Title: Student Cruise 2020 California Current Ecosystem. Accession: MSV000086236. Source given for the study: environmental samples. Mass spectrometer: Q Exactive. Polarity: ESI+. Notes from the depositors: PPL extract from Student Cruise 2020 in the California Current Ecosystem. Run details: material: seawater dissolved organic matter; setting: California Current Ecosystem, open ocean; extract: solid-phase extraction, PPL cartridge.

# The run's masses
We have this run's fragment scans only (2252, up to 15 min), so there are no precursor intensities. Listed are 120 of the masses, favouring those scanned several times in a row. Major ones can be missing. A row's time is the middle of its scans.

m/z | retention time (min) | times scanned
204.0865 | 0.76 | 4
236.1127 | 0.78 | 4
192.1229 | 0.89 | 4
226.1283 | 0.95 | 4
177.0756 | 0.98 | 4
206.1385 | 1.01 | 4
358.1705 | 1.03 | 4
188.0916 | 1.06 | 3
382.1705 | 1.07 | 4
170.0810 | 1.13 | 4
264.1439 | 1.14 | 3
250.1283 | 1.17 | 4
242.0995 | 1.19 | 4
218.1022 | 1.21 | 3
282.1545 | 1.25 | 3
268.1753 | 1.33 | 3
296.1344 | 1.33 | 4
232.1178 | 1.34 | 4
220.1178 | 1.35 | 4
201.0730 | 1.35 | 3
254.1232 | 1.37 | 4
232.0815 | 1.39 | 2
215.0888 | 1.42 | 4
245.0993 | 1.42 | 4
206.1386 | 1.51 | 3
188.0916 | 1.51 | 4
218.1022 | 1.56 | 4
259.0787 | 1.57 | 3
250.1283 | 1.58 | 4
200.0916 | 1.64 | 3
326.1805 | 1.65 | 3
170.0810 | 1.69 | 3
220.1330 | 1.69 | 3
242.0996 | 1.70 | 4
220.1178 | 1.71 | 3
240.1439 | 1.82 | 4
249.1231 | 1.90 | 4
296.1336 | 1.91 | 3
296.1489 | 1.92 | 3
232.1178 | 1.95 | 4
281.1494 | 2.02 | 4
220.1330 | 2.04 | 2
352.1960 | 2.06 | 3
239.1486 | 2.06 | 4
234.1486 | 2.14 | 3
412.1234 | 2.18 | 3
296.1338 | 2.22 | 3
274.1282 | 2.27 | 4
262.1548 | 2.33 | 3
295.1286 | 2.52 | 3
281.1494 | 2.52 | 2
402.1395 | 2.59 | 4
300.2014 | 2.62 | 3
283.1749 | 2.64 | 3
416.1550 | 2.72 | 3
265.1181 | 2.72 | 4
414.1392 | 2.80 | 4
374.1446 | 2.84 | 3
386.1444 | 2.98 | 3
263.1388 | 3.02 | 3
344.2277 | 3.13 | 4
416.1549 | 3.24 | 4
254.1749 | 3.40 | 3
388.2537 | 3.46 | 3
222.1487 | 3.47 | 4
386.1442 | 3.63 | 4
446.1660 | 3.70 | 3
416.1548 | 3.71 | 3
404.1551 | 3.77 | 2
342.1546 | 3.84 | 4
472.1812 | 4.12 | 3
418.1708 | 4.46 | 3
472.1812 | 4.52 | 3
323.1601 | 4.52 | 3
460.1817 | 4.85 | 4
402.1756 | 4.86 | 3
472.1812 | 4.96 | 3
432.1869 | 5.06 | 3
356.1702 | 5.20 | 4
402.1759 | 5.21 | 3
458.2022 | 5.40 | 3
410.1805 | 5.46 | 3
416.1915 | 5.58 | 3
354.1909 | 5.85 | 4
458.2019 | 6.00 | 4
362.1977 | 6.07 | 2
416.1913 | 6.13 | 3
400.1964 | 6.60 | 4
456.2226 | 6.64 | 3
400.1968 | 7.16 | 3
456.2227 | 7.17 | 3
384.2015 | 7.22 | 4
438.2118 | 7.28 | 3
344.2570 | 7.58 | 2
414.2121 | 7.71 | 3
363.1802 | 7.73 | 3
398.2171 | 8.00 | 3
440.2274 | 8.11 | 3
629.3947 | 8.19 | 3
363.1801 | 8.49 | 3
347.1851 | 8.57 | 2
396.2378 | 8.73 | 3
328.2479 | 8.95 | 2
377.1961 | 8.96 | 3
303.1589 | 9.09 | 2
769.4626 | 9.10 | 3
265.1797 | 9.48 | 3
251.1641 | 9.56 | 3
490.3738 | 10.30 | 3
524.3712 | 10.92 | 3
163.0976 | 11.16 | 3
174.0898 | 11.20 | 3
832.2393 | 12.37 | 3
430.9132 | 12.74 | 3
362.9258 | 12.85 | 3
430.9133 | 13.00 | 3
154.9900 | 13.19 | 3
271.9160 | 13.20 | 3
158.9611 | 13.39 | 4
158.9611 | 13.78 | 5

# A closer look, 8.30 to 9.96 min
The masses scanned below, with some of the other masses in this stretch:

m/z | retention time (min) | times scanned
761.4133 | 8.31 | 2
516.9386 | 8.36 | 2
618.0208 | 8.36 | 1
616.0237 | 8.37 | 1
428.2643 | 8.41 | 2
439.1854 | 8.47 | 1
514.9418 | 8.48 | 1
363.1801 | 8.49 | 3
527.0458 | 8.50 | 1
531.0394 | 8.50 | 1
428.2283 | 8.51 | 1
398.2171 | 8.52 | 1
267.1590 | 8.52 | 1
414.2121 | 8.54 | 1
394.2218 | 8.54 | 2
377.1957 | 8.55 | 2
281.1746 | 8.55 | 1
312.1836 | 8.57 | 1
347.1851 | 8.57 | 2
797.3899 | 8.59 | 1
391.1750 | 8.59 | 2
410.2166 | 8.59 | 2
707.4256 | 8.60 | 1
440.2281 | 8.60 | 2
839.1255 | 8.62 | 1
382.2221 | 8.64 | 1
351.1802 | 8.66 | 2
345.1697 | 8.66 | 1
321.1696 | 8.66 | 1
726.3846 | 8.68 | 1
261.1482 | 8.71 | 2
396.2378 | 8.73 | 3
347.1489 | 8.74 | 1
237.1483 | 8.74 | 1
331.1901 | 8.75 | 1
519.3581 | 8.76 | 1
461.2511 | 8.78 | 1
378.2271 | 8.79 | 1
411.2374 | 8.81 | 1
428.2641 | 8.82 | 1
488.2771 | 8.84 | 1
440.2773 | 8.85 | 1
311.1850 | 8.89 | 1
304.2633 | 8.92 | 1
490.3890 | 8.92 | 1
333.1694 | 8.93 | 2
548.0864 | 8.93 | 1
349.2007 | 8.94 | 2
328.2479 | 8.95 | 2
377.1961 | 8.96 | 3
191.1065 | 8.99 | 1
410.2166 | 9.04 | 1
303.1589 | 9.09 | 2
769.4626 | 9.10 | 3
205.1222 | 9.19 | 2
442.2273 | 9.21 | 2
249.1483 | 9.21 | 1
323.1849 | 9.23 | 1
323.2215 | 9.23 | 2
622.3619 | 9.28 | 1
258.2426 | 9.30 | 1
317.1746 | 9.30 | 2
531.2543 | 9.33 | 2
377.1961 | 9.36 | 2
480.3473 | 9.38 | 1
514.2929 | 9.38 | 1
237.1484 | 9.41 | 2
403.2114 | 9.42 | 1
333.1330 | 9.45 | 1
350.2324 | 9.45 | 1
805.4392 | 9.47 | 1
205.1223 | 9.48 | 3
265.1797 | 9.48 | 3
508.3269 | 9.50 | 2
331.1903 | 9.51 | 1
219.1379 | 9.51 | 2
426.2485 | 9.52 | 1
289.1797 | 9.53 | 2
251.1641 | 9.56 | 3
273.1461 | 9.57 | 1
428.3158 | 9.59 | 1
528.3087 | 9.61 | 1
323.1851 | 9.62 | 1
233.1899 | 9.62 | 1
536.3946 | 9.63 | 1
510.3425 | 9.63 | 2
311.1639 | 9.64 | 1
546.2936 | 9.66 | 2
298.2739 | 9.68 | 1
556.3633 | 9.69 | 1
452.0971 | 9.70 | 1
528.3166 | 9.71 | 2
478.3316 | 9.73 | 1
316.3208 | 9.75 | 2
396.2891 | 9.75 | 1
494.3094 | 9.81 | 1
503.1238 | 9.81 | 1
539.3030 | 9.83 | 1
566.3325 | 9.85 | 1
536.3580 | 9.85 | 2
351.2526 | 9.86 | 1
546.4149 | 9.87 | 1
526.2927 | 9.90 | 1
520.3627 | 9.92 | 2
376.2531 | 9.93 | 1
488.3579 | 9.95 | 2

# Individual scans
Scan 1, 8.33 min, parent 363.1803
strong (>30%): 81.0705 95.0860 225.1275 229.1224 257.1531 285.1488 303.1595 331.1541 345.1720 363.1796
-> Composition C20H27O6+; not identified further.
Peak assignments: m/z 81.0705 C6H9+; m/z 95.0860 C7H11+; m/z 225.1275 C16H17O+; m/z 229.1224 C15H17O2+; m/z 285.1488 C18H21O3+; m/z 303.1595 C18H23O4+; m/z 331.1541 C19H23O5+; m/z 363.1796 C20H27O6+ precursor

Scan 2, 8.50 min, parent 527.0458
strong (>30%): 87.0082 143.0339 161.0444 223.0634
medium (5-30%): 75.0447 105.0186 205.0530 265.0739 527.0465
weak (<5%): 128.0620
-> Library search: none. Formula: undetermined. Fragments with one fitting formula: 105.0186 C3H5O4+, 87.0082 C3H3O3+, 75.0447 C3H7O2+.

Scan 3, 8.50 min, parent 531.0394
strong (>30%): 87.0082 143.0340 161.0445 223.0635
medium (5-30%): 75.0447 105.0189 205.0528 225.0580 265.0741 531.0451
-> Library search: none. Candidate ion formulas, none certain: C15H19N2O17S+, score 0.13. Fragments with one fitting formula: 105.0189 C3H5O4+, 87.0082 C3H3O3+, 75.0447 C3H7O2+.

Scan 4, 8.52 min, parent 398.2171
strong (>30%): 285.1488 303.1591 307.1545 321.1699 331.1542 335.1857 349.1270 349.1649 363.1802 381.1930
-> Likely formula C20H28O7 ([M+NH4]+, ion C20H32NO7+).
Peak assignments: m/z 285.1488 C18H21O3+; m/z 303.1591 C18H23O4+; m/z 307.1545 C17H23O5+; m/z 321.1699 C18H25O5+; m/z 331.1542 C19H23O5+; m/z 335.1857 C19H27O5+; m/z 349.1649 C19H25O6+; m/z 363.1802 C20H27O6+; m/z 381.1930 C20H29O7+

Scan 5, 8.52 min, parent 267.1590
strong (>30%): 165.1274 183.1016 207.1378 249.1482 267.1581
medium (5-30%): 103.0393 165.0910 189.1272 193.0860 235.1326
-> Composition C15H23O4+; not identified further.
Peak assignments: m/z 103.0393 C4H7O3+; m/z 165.0910 C10H13O2+; m/z 165.1274 C11H17O+; m/z 183.1016 C10H15O3+; m/z 189.1272 C13H17O+; m/z 193.0860 C11H13O3+; m/z 207.1378 C13H19O2+; m/z 235.1326 C14H19O3+; m/z 267.1581 C15H23O4+ precursor

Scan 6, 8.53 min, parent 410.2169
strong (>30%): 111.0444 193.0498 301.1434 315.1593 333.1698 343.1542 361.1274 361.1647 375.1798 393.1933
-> Likely formula C21H28O7 ([M+NH4]+, ion C21H32NO7+).
Peak assignments: m/z 111.0444 C6H7O2+; m/z 193.0498 C10H9O4+; m/z 301.1434 C18H21O4+; m/z 315.1593 C19H23O4+; m/z 333.1698 C19H25O5+; m/z 343.1542 C20H23O5+; m/z 361.1647 C20H25O6+

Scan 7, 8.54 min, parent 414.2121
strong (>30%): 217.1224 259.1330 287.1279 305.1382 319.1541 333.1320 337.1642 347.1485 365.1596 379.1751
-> Likely formula C20H28O8 ([M+NH4]+, ion C20H32NO8+).
Peak assignments: m/z 217.1224 C14H17O2+; m/z 287.1279 C17H19O4+; m/z 305.1382 C17H21O5+; m/z 319.1541 C18H23O5+; m/z 365.1596 C19H25O7+; m/z 379.1751 C20H27O7+

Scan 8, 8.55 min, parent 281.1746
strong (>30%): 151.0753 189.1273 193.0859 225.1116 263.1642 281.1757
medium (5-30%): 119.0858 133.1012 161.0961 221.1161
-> Likely formula C16H24O4 ([M+H]+, ion C16H25O4+).
Peak assignments: m/z 119.0858 C9H11+; m/z 133.1012 C10H13+; m/z 151.0753 C9H11O2+; m/z 161.0961 C11H13O+; m/z 189.1273 C13H17O+; m/z 193.0859 C11H13O3+; m/z 263.1642 C16H23O3+; m/z 281.1757 C16H25O4+ precursor

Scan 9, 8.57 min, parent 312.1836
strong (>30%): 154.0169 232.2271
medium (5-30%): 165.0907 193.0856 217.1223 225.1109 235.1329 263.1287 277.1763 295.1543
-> Tentative composition C13H30NO5S+.
Peak assignments: m/z 154.0169 C3H8NO4S+; m/z 165.0907 C10H13O2+; m/z 232.2271 C13H30NO2+

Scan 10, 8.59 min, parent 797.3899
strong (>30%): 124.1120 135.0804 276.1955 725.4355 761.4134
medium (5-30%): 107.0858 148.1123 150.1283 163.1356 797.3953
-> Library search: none. Formula: undetermined. Fragments with one fitting formula: 150.1283 C10H16N+, 148.1123 C10H14N+, 135.0804 C9H11O+, 124.1120 C8H14N+, 107.0858 C8H11+.

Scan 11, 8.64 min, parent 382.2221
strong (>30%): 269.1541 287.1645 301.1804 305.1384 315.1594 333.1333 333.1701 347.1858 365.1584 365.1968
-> Likely formula C20H28O6 ([M+NH4]+, ion C20H32NO6+).
Peak assignments: m/z 269.1541 C18H21O2+; m/z 287.1645 C18H23O3+; m/z 301.1804 C19H25O3+; m/z 305.1384 C17H21O5+; m/z 315.1594 C19H23O4+; m/z 333.1701 C19H25O5+; m/z 347.1858 C20H27O5+; m/z 365.1968 C20H29O6+

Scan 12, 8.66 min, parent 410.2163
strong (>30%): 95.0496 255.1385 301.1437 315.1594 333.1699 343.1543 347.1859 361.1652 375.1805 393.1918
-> Likely formula C21H28O7 ([M+NH4]+, ion C21H32NO7+).
Peak assignments: m/z 95.0496 C6H7O+; m/z 301.1437 C18H21O4+; m/z 315.1594 C19H23O4+; m/z 333.1699 C19H25O5+; m/z 343.1543 C20H23O5+; m/z 347.1859 C20H27O5+; m/z 361.1652 C20H25O6+; m/z 375.1805 C21H27O6+; m/z 393.1918 C21H29O7+

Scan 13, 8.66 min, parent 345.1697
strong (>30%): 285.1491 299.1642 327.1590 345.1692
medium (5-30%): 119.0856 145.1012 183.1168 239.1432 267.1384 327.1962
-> Composition C20H25O5+; not identified further.
Peak assignments: m/z 119.0856 C9H11+; m/z 145.1012 C11H13+; m/z 183.1168 C14H15+; m/z 239.1432 C17H19O+; m/z 267.1384 C18H19O2+; m/z 285.1491 C18H21O3+; m/z 299.1642 C19H23O3+; m/z 327.1590 C20H23O4+; m/z 345.1692 C20H25O5+ precursor

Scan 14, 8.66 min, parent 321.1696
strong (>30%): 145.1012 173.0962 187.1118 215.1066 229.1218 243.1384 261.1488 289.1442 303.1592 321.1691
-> Likely formula C18H24O5 ([M+H]+, ion C18H25O5+).
Peak assignments: m/z 145.1012 C11H13+; m/z 173.0962 C12H13O+; m/z 187.1118 C13H15O+; m/z 215.1066 C14H15O2+; m/z 243.1384 C16H19O2+; m/z 261.1488 C16H21O3+; m/z 289.1442 C17H21O4+; m/z 303.1592 C18H23O4+; m/z 321.1691 C18H25O5+ precursor

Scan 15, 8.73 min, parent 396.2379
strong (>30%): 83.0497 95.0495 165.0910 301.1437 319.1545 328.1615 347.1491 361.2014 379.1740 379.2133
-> Likely formula C21H30O6 ([M+NH4]+, ion C21H34NO6+).
Peak assignments: m/z 83.0497 C5H7O+; m/z 95.0495 C6H7O+; m/z 165.0910 C10H13O2+; m/z 301.1437 C18H21O4+; m/z 319.1545 C18H23O5+; m/z 361.2014 C21H29O5+; m/z 379.2133 C21H31O6+

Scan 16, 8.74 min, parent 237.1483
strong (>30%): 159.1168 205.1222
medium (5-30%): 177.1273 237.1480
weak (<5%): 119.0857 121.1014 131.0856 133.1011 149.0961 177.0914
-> Likely formula C14H20O3 ([M+H]+, ion C14H21O3+).
Peak assignments: m/z 131.0856 C10H11+; m/z 159.1168 C12H15+; m/z 177.1273 C12H17O+; m/z 205.1222 C13H17O2+; m/z 237.1480 C14H21O3+ precursor

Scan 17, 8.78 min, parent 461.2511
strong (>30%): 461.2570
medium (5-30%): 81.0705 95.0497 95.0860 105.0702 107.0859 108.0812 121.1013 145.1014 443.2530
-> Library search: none. Formula: undetermined. Fragments with one fitting formula: 145.1014 C11H13+, 121.1013 C9H13+, 108.0812 C7H10N+, 107.0859 C8H11+, 105.0702 C8H9+, 95.0860 C7H11+, 95.0497 C6H7O+, 81.0705 C6H9+.

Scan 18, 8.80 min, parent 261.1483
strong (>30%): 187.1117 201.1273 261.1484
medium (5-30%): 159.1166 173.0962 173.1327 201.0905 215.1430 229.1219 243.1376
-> Composition C16H21O3+; not identified further.
Peak assignments: m/z 159.1166 C12H15+; m/z 173.0962 C12H13O+; m/z 173.1327 C13H17+; m/z 187.1117 C13H15O+; m/z 201.1273 C14H17O+; m/z 215.1430 C15H19O+; m/z 243.1376 C16H19O2+; m/z 261.1484 C16H21O3+ precursor

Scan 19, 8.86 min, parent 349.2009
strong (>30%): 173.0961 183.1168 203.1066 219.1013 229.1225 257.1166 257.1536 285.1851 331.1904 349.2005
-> Composition C20H29O5+; not identified further.
Peak assignments: m/z 173.0961 C12H13O+; m/z 183.1168 C14H15+; m/z 203.1066 C13H15O2+; m/z 219.1013 C13H15O3+; m/z 229.1225 C15H17O2+; m/z 257.1536 C17H21O2+; m/z 285.1851 C19H25O2+; m/z 331.1904 C20H27O4+; m/z 349.2005 C20H29O5+ precursor

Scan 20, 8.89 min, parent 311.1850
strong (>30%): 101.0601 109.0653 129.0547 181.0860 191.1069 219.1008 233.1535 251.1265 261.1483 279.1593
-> Composition C17H27O5+; not identified further.
Peak assignments: m/z 101.0601 C5H9O2+; m/z 109.0653 C7H9O+; m/z 129.0547 C6H9O3+; m/z 181.0860 C10H13O3+; m/z 191.1069 C12H15O2+; m/z 233.1535 C15H21O2+; m/z 261.1483 C16H21O3+; m/z 279.1593 C16H23O4+

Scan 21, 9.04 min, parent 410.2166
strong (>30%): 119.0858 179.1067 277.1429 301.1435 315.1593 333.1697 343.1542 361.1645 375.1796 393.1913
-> Likely formula C21H28O7 ([M+NH4]+, ion C21H32NO7+).
Peak assignments: m/z 119.0858 C9H11+; m/z 179.1067 C11H15O2+; m/z 301.1435 C18H21O4+; m/z 315.1593 C19H23O4+; m/z 333.1697 C19H25O5+; m/z 343.1542 C20H23O5+; m/z 361.1645 C20H25O6+; m/z 393.1913 C21H29O7+

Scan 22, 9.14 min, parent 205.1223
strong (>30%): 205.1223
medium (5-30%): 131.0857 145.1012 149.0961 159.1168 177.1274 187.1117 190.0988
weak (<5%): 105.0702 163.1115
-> Composition C13H17O2+; not identified further.
Peak assignments: m/z 105.0702 C8H9+; m/z 131.0857 C10H11+; m/z 145.1012 C11H13+; m/z 149.0961 C10H13O+; m/z 159.1168 C12H15+; m/z 163.1115 C11H15O+; m/z 177.1274 C12H17O+; m/z 187.1117 C13H15O+; m/z 190.0988 C12H14O2+•; m/z 205.1223 C13H17O2+ precursor

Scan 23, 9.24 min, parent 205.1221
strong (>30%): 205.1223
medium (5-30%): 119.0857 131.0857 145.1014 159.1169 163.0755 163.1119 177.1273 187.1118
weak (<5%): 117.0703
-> Composition C13H17O2+; not identified further.
Peak assignments: m/z 117.0703 C9H9+; m/z 119.0857 C9H11+; m/z 131.0857 C10H11+; m/z 145.1014 C11H13+; m/z 159.1169 C12H15+; m/z 163.0755 C10H11O2+; m/z 163.1119 C11H15O+; m/z 177.1273 C12H17O+; m/z 187.1118 C13H15O+; m/z 205.1223 C13H17O2+ precursor

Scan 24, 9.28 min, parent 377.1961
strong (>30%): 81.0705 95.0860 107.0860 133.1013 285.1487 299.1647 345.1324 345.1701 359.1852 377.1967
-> Composition C21H29O6+; not identified further.
Peak assignments: m/z 81.0705 C6H9+; m/z 95.0860 C7H11+; m/z 107.0860 C8H11+; m/z 133.1013 C10H13+; m/z 285.1487 C18H21O3+; m/z 299.1647 C19H23O3+; m/z 345.1701 C20H25O5+; m/z 359.1852 C21H27O5+; m/z 377.1967 C21H29O6+ precursor

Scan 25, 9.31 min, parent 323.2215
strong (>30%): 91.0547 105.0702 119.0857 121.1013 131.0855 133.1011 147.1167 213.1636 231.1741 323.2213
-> Composition C19H31O4+; not identified further.
Peak assignments: m/z 91.0547 C7H7+; m/z 105.0702 C8H9+; m/z 119.0857 C9H11+; m/z 121.1013 C9H13+; m/z 131.0855 C10H11+; m/z 133.1011 C10H13+; m/z 147.1167 C11H15+; m/z 213.1636 C16H21+; m/z 231.1741 C16H23O+; m/z 323.2213 C19H31O4+ precursor

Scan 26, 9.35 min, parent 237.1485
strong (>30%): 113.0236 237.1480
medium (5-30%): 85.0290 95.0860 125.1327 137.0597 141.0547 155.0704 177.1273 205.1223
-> Composition C14H21O3+; not identified further.
Peak assignments: m/z 85.0290 C4H5O2+; m/z 95.0860 C7H11+; m/z 113.0236 C5H5O3+; m/z 125.1327 C9H17+; m/z 137.0597 C8H9O2+; m/z 141.0547 C7H9O3+; m/z 155.0704 C8H11O3+; m/z 177.1273 C12H17O+; m/z 205.1223 C13H17O2+; m/z 237.1480 C14H21O3+ precursor

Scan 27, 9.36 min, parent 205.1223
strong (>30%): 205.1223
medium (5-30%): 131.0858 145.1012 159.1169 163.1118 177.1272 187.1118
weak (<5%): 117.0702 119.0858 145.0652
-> Composition C13H17O2+; not identified further.
Peak assignments: m/z 117.0702 C9H9+; m/z 119.0858 C9H11+; m/z 131.0858 C10H11+; m/z 145.0652 C10H9O+; m/z 145.1012 C11H13+; m/z 159.1169 C12H15+; m/z 163.1118 C11H15O+; m/z 177.1272 C12H17O+; m/z 187.1118 C13H15O+; m/z 205.1223 C13H17O2+ precursor

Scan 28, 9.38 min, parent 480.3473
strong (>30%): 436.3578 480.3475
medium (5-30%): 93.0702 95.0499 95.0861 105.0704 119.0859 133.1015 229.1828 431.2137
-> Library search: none. Candidate ion formulas, none certain: C31H46NO3+, score 0.70. The first would be C31H45NO3 as [M+H]+. If C31H46NO3+: fragment formulas: 436.3578 C30H46NO+, 133.1015 C10H13+, 119.0859 C9H11+, 105.0704 C8H9+, 95.0861 C7H11+, 95.0499 C6H7O+, 93.0702 C7H9+. Mass differences fit CO2 to 436.3578.

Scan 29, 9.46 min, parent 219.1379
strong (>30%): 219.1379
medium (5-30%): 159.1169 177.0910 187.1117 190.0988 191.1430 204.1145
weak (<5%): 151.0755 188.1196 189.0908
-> Composition C14H19O2+; not identified further.
Peak assignments: m/z 151.0755 C9H11O2+; m/z 159.1169 C12H15+; m/z 177.0910 C11H13O2+; m/z 187.1117 C13H15O+; m/z 188.1196 C13H16O+•; m/z 189.0908 C12H13O2+; m/z 190.0988 C12H14O2+•; m/z 191.1430 C13H19O+; m/z 204.1145 C13H16O2+•; m/z 219.1379 C14H19O2+ precursor

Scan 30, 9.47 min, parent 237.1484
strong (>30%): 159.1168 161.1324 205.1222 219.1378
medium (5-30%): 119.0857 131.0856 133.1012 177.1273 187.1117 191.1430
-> Likely formula C14H20O3 ([M+H]+, ion C14H21O3+).
Peak assignments: m/z 119.0857 C9H11+; m/z 131.0856 C10H11+; m/z 133.1012 C10H13+; m/z 159.1168 C12H15+; m/z 161.1324 C12H17+; m/z 177.1273 C12H17O+; m/z 187.1117 C13H15O+; m/z 191.1430 C13H19O+; m/z 205.1222 C13H17O2+; m/z 219.1378 C14H19O2+

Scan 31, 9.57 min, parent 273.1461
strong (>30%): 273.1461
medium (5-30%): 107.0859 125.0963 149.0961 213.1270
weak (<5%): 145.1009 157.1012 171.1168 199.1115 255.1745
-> Likely formula C15H22O3 ([M+Na]+, ion C15H22NaO3+). Another ion of the same compound would help confirm this.
Peak assignments: m/z 107.0859 C8H11+; m/z 125.0963 C8H13O+; m/z 145.1009 C11H13+; m/z 149.0961 C10H13O+; m/z 157.1012 C12H13+; m/z 171.1168 C13H15+; m/z 199.1115 C14H15O+; m/z 213.1270 C15H17O+; m/z 273.1461 C15H22NaO3+ precursor

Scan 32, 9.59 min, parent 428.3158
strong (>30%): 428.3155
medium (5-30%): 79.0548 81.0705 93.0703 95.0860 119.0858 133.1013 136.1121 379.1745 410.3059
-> Composition C27H42NO3+; not identified further.
Peak assignments: m/z 79.0548 C6H7+; m/z 81.0705 C6H9+; m/z 93.0703 C7H9+; m/z 95.0860 C7H11+; m/z 119.0858 C9H11+; m/z 133.1013 C10H13+; m/z 136.1121 C9H14N+; m/z 410.3059 C27H40NO2+; m/z 428.3155 C27H42NO3+ precursor

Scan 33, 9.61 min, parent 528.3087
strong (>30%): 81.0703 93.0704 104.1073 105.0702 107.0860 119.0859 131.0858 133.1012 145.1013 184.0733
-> Fragments are those of a lysophosphatidylcholine. Mass fits LPC 19:5, C27H46NO7P, as [M+H]+. The chain is known only by its carbons and double bonds.
Peak assignments: m/z 81.0703 C6H9+; m/z 93.0704 C7H9+; m/z 104.1073 C5H14NO+; m/z 105.0702 C8H9+; m/z 107.0860 C8H11+; m/z 119.0859 C9H11+; m/z 131.0858 C10H11+; m/z 133.1012 C10H13+; m/z 145.1013 C11H13+; m/z 184.0733 C5H15NO4P+

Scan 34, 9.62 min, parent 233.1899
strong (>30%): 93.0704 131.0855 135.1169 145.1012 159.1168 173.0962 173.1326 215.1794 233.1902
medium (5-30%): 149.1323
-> Composition C16H25O+; not identified further.
Peak assignments: m/z 93.0704 C7H9+; m/z 131.0855 C10H11+; m/z 135.1169 C10H15+; m/z 145.1012 C11H13+; m/z 149.1323 C11H17+; m/z 159.1168 C12H15+; m/z 173.1326 C13H17+; m/z 215.1794 C16H23+; m/z 233.1902 C16H25O+ precursor

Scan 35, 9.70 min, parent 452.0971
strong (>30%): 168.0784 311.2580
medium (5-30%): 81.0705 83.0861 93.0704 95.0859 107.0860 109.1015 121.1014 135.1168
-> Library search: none. Formula: undetermined. Fragments with one fitting formula: 135.1168 C10H15+, 121.1014 C9H13+, 109.1015 C8H13+, 107.0860 C8H11+, 95.0859 C7H11+, 93.0704 C7H9+, 83.0861 C6H11+, 81.0705 C6H9+.

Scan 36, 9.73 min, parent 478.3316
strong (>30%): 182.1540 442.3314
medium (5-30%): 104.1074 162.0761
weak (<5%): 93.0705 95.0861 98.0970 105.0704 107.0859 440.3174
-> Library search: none. Candidate ion formulas, none certain: C31H44NO3+, score 0.82. If C31H44NO3+: assigned ions: 182.1540 C11H20NO+, 104.1074 C5H14NO+.

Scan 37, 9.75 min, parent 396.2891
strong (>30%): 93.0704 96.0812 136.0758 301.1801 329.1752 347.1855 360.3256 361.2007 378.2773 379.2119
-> Composition C26H38NO2+; not identified further. A better scan would help confirm this.
Peak assignments: m/z 93.0704 C7H9+; m/z 96.0812 C6H10N+; m/z 136.0758 C8H10NO+

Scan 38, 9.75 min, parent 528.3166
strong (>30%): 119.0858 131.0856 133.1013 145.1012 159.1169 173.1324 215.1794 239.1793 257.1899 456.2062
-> Tentative composition C27H46NO9+.
Peak assignments: m/z 119.0858 C9H11+; m/z 131.0856 C10H11+; m/z 133.1013 C10H13+; m/z 145.1012 C11H13+; m/z 159.1169 C12H15+; m/z 173.1324 C13H17+; m/z 215.1794 C16H23+; m/z 239.1793 C18H23+; m/z 257.1899 C18H25O+

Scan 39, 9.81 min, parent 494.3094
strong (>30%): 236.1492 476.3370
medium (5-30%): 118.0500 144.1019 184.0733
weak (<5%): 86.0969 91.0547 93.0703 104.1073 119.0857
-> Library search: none. Formula: undetermined. Fragments with one fitting formula: 144.1019 C7H14NO2+, 118.0500 C4H8NO3+.

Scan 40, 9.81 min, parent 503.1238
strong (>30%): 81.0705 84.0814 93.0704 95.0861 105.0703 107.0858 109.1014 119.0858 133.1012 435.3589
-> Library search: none. Formula: undetermined. Fragments with one fitting formula: 133.1012 C10H13+, 119.0858 C9H11+, 109.1014 C8H13+, 107.0858 C8H11+, 105.0703 C8H9+, 95.0861 C7H11+, 93.0704 C7H9+, 84.0814 C5H10N+, 81.0705 C6H9+.

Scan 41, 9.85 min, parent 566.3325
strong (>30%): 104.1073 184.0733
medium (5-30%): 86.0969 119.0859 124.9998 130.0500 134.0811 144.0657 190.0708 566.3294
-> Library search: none. Candidate ion formulas, none certain: C30H48NO9+, score 0.73. If C30H48NO9+: fragment formulas: 190.0708 C7H12NO5+, 119.0859 C9H11+.

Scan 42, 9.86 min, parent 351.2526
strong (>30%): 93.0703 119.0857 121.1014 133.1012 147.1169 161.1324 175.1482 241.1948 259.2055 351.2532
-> Probably MG 18:4, C21H34O4, as [M+H]+.
Peak assignments: m/z 93.0703 C7H9+; m/z 119.0857 C9H11+; m/z 121.1014 C9H13+; m/z 133.1012 C10H13+; m/z 147.1169 C11H15+; m/z 161.1324 C12H17+; m/z 175.1482 C13H19+; m/z 241.1948 C18H25+; m/z 259.2055 C18H27O+; m/z 351.2532 C21H35O4+ precursor

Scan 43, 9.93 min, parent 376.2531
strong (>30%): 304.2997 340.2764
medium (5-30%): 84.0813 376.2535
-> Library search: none. Formula: undetermined. Mass differences fit HCl to 340.2764. Fragments with one fitting formula: 84.0813 C5H10N+.

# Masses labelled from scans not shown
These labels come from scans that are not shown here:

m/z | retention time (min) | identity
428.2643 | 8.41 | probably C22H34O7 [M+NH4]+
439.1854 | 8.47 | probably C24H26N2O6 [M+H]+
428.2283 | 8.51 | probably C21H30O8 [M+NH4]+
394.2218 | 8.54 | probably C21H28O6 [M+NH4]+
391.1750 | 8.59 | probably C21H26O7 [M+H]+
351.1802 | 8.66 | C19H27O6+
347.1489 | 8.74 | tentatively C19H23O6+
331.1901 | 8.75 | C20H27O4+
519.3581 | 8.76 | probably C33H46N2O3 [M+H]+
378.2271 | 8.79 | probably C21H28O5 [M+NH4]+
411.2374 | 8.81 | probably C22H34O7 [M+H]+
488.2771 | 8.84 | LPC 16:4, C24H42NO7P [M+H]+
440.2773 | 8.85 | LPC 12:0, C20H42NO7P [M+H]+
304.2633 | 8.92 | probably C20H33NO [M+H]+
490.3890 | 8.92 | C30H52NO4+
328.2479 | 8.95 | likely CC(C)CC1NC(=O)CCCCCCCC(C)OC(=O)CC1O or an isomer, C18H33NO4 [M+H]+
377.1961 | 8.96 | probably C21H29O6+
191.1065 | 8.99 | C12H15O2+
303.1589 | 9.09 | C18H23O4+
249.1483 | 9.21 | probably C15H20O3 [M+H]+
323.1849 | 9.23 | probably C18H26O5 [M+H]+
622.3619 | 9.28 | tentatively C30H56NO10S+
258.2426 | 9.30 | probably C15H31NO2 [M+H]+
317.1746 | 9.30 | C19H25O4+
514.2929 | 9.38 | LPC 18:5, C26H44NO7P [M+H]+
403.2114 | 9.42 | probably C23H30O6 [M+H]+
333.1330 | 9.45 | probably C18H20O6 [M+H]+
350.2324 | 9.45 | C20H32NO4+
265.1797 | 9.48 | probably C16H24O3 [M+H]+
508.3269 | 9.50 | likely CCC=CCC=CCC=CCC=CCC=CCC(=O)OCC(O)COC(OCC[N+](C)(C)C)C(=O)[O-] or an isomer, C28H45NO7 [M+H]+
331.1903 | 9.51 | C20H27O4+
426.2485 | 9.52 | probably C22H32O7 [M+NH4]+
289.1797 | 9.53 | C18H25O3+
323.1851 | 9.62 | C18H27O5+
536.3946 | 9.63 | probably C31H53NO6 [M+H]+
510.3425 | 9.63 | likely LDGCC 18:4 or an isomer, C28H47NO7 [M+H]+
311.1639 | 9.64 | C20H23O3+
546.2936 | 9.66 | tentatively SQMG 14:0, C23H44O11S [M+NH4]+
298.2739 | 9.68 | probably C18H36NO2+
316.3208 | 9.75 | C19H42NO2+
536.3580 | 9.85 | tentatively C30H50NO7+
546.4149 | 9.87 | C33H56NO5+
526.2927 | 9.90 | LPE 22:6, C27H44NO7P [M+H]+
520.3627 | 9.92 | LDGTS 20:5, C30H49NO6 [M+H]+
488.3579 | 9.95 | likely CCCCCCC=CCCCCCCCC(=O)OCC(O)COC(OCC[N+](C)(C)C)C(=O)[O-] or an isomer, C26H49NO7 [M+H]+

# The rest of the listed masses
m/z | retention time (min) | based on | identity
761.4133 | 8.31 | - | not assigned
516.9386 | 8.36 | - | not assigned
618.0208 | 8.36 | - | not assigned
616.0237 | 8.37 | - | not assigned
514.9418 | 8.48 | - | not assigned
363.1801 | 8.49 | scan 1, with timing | probably [M+H-H2O]+ of the molecule that gives 398.2171 (C20H28O7)
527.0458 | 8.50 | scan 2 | not assigned
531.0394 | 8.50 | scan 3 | not assigned
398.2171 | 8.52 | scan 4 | probably C20H28O7 [M+NH4]+
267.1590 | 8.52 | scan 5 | C15H23O4+
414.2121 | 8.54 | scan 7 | probably C20H28O8 [M+NH4]+
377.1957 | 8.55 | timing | probably [M+H]+ of the molecule that gives 394.2218 (C21H28O6)
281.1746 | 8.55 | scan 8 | probably C16H24O4 [M+H]+
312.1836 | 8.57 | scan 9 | tentatively C13H30NO5S+
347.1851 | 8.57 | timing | probably [M+H-H2O]+ of the molecule that gives 382.2221 (C20H28O6)
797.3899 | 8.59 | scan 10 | not assigned
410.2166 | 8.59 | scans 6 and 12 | probably C21H28O7 [M+NH4]+
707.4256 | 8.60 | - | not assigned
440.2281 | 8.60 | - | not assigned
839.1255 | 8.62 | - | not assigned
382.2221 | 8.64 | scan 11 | probably C20H28O6 [M+NH4]+
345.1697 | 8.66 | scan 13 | C20H25O5+
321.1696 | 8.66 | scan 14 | probably C18H24O5 [M+H]+
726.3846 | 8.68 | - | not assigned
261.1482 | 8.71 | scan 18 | C16H21O3+
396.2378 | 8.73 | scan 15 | probably C21H30O6 [M+NH4]+
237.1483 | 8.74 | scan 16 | probably C14H20O3 [M+H]+
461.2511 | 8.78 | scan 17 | not assigned
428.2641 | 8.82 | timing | probably [M+NH4]+ of the molecule that gives 411.2374 (C22H34O7)
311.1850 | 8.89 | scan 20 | C17H27O5+
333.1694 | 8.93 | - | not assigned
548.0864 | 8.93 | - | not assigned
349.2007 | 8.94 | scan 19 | C20H29O5+
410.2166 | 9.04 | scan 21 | probably C21H28O7 [M+NH4]+
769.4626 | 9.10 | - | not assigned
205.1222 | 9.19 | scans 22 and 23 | C13H17O2+
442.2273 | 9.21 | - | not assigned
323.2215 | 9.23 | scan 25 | C19H31O4+
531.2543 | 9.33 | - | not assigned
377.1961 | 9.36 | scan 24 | C21H29O6+
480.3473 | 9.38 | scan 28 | not assigned
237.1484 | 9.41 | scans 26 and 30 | probably C14H20O3 [M+H]+
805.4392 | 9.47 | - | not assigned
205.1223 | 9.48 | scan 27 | C13H17O2+
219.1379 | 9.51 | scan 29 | C14H19O2+
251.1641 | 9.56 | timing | probably [M+H]+ of the molecule that gives 273.1461 (C15H22O3)
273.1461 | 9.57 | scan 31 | probably C15H22O3 [M+Na]+
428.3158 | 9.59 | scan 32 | C27H42NO3+
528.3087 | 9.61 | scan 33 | LPC 19:5, C27H46NO7P [M+H]+
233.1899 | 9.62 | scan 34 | C16H25O+
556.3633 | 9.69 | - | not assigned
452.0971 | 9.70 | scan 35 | not assigned
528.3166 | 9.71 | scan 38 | tentatively C27H46NO9+
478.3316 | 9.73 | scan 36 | not assigned
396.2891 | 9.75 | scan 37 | probably C26H38NO2+
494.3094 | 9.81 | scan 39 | not assigned
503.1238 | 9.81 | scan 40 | not assigned
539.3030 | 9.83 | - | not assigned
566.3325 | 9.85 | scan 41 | not assigned
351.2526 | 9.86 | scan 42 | likely MG 18:4, C21H34O4 [M+H]+
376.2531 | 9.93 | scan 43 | not assigned

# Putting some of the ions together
- At 8.52 min, 2 masses probably come from one molecule, C20H28O7: 398.2171 [M+NH4]+ and 363.1801 [M+H-H2O]+.
- At 8.54 min, 2 masses probably come from one molecule, C21H28O6: 394.2218 [M+NH4]+ and 377.1957 [M+H]+.
- At 8.64 min, 2 masses probably come from one molecule, C20H28O6: 382.2221 [M+NH4]+ and 347.1851 [M+H-H2O]+.
- At 8.81 min, 2 masses probably come from one molecule, C22H34O7: 411.2374 [M+H]+ and 428.2641 [M+NH4]+.
- At 9.57 min, 2 masses probably come from one molecule, C15H22O3: 273.1461 [M+Na]+ and 251.1641 [M+H]+.